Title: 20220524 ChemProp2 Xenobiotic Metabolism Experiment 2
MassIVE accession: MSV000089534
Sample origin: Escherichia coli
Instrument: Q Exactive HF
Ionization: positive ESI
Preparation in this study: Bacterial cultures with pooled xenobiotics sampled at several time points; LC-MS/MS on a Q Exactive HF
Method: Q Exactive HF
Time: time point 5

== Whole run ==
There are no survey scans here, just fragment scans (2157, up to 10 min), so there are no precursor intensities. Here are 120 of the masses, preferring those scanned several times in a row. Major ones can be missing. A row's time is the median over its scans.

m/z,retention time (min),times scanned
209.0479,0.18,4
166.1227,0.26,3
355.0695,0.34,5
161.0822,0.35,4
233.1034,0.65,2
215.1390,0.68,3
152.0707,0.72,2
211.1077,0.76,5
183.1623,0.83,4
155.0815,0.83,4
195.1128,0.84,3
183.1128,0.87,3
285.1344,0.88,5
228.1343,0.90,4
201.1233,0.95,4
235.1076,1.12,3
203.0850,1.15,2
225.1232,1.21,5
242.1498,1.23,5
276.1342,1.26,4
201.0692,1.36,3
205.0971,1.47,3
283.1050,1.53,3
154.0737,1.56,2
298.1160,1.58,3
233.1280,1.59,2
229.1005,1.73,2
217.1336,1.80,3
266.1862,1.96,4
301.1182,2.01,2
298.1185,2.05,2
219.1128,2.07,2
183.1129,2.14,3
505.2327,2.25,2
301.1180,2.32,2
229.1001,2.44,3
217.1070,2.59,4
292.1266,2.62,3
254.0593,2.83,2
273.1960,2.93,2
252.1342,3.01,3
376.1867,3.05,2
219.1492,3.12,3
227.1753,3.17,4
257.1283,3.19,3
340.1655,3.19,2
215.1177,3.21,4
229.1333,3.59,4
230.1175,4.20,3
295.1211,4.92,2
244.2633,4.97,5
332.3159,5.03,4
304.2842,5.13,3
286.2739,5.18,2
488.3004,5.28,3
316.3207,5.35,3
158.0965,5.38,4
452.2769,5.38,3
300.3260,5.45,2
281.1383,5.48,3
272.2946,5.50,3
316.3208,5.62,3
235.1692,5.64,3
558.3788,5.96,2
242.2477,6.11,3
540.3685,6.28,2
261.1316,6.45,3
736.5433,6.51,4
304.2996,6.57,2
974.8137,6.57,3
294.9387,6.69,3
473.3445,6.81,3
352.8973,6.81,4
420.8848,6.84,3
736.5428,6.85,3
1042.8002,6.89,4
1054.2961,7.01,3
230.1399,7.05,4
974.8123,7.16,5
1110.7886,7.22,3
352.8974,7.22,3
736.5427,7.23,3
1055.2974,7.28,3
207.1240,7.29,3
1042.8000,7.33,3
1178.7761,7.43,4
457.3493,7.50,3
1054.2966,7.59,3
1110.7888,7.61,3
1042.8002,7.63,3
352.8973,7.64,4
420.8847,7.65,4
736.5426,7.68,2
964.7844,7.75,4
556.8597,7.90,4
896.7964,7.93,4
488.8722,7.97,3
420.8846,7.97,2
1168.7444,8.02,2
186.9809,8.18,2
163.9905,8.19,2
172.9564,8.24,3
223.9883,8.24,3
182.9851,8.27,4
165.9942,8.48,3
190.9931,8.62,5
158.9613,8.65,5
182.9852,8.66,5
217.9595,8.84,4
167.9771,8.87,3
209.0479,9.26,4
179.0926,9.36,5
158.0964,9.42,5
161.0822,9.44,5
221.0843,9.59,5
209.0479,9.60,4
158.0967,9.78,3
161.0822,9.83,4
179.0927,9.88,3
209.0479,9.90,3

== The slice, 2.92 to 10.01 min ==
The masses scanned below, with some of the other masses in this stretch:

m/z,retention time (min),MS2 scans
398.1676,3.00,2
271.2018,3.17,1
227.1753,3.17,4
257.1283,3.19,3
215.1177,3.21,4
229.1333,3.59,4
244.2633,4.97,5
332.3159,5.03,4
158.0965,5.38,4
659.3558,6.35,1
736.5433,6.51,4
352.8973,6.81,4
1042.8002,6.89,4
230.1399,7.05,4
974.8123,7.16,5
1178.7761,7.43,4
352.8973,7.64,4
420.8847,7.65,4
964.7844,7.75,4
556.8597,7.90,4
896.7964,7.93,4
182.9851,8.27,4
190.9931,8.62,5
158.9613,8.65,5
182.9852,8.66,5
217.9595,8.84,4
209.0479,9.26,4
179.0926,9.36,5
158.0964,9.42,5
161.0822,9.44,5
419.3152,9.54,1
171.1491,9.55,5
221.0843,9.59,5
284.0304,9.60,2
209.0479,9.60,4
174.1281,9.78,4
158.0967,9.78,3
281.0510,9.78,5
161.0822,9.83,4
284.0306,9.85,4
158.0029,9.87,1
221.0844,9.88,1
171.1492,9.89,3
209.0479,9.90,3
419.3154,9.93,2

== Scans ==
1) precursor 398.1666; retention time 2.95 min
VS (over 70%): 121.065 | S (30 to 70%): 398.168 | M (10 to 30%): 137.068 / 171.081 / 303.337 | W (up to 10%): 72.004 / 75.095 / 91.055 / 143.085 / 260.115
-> Small ions: 121.065 C8H9O+, 91.055 C7H7+.

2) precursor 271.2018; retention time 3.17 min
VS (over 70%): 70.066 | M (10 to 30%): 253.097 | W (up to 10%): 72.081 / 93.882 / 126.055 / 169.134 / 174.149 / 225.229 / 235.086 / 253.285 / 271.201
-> Ion C14H27N2O3+, likely [M+H]+ of C14H26N2O3; structure open. Confidence 0.74.
Peaks: 70.066 C4H8N+ | 72.081 C4H10N+ | 126.055 C6H8NO2+ | 174.149 C9H20NO2+ loss of C5H7NO | 271.201 C14H27N2O3+ (precursor)

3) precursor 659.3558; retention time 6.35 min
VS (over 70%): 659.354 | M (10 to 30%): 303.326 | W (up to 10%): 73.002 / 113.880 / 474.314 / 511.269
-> Ion formula probably C38H52NaO8+.

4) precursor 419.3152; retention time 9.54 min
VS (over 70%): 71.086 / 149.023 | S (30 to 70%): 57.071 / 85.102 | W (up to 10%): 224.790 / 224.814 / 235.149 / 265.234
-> Ion C26H43O4+, likely [M+H]+ of C26H42O4; structure open. Confidence 0.97. Class: Benzene and substituted derivatives.
Peaks: 57.071 C4H9+ | 71.086 C5H11+ | 85.102 C6H13+ | 149.023 C8H5O3+

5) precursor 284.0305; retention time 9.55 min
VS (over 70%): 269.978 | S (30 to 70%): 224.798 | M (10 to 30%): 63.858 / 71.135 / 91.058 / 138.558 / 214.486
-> Reads as inorganic or metal-containing ion. Confidence 0.80.

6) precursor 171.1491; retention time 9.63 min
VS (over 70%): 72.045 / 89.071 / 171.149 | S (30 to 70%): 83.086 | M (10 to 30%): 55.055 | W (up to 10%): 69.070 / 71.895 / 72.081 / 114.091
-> Ion C9H19N2O+, likely [M+H]+ of C9H18N2O; structure open. Confidence 0.90.
Chance of each structure for C9H18N2O [M+H]+: 3-Cyclohexyl-1,1-dimethylurea, CN(C)C(=O)NC1CCCCC1 28% | none of these 72%
Peaks: 55.055 C4H7+ | 69.070 C5H9+ | 72.045 C3H6NO+ loss of C6H13N | 83.086 C6H11+ loss of C3H8N2O | 89.071 C3H9N2O+ loss of C6H10 | 171.149 C9H19N2O+ (precursor)

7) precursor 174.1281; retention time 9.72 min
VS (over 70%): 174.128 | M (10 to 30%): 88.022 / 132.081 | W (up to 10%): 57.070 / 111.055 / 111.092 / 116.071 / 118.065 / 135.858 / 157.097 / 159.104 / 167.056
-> Ion C12H16N+, likely [M+H]+ of C12H15N; structure open.

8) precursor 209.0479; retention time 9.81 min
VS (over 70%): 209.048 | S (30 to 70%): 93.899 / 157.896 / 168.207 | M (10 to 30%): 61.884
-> Reads as inorganic or metal-containing ion. This scan alone may not settle the call. Confidence 0.78.

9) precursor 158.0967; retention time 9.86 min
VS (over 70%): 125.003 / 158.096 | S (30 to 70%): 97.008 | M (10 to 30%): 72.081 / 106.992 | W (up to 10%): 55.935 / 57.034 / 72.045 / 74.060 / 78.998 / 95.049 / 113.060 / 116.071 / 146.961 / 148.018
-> Unassigned.

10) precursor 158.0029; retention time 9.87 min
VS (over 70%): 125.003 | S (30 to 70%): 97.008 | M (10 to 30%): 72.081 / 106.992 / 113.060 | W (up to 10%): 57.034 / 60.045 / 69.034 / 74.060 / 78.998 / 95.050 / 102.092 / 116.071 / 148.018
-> No confident match or formula.

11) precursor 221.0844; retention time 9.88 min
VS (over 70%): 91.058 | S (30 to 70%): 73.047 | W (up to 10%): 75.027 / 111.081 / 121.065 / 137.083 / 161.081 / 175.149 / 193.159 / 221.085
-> Reads as metal adduct ion. This scan alone may not settle the call. Confidence 0.95.

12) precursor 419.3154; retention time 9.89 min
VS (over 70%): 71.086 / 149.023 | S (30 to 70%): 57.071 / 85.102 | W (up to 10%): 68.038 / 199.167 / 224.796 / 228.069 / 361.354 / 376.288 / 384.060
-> Ion C26H43O4+, likely [M+H]+ of C26H42O4; structure open. Confidence 0.97.
Peaks: 57.071 C4H9+ | 71.086 C5H11+ | 85.102 C6H13+ | 149.023 C8H5O3+

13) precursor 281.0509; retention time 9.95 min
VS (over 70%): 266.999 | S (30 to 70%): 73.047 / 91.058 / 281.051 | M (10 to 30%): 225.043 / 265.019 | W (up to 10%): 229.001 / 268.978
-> Reads as siloxane background ion. Confidence 0.95.

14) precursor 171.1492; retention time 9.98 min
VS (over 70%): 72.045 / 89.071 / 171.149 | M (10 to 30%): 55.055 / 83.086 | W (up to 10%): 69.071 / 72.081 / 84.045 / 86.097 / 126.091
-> Ion C9H19N2O+, likely [M+H]+ of C9H18N2O; structure open. Confidence 0.90.
Chance of each structure for C9H18N2O [M+H]+: 3-Cyclohexyl-1,1-dimethylurea, CN(C)C(=O)NC1CCCCC1 28% | none of these 72%
Peaks: 55.055 C4H7+ | 72.045 C3H6NO+ loss of C6H13N | 83.086 C6H11+ loss of C3H8N2O | 89.071 C3H9N2O+ loss of C6H10 | 171.149 C9H19N2O+ (precursor)

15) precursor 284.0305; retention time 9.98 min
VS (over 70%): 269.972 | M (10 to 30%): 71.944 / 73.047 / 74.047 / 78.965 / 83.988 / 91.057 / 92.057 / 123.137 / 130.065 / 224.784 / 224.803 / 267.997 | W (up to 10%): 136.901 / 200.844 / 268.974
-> Reads as inorganic or metal-containing ion. This scan alone may not settle the call. Confidence 0.56.

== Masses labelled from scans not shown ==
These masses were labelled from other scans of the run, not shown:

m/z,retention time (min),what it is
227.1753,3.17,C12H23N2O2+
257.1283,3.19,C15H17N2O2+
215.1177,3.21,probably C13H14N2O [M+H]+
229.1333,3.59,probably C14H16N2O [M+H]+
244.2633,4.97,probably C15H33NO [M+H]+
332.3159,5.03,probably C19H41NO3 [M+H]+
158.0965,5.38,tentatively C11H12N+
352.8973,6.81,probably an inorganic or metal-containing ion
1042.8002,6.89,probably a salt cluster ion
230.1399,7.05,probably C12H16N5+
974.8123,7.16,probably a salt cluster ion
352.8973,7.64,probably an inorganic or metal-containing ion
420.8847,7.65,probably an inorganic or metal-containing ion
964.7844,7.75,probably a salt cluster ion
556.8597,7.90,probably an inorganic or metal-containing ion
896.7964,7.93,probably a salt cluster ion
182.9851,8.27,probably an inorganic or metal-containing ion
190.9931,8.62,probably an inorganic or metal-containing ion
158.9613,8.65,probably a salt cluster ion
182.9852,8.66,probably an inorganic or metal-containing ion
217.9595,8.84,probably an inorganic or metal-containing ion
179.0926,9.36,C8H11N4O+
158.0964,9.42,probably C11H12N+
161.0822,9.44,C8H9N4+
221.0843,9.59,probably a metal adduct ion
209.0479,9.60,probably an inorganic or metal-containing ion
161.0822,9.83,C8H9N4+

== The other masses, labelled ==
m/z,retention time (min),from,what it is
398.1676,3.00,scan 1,unknown
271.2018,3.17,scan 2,probably C14H26N2O3 [M+H]+
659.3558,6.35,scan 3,tentatively C38H52NaO8+
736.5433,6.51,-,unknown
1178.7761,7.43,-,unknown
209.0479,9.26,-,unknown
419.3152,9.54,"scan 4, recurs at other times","probably C26H42O4 [M+H]+ (perhaps background, or a peak's tail)"
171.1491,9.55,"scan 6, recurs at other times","probably C9H18N2O [M+H]+ (perhaps background, or a peak's tail)"
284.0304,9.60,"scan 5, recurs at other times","probably an inorganic or metal-containing ion (perhaps background, or a peak's tail)"
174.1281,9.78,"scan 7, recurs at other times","probably C12H15N [M+H]+ (perhaps background, or a peak's tail)"
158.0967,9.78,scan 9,unknown
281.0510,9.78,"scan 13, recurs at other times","probably a siloxane background ion (perhaps background, or a peak's tail)"
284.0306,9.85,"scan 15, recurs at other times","probably an inorganic or metal-containing ion (perhaps background, or a peak's tail)"
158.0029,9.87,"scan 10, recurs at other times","unknown (perhaps background, or a peak's tail)"
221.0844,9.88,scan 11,probably a metal adduct ion
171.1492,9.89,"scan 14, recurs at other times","probably C9H18N2O [M+H]+ (perhaps background, or a peak's tail)"
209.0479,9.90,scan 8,probably an inorganic or metal-containing ion
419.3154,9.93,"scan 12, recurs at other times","probably C26H42O4 [M+H]+ (perhaps background, or a peak's tail)"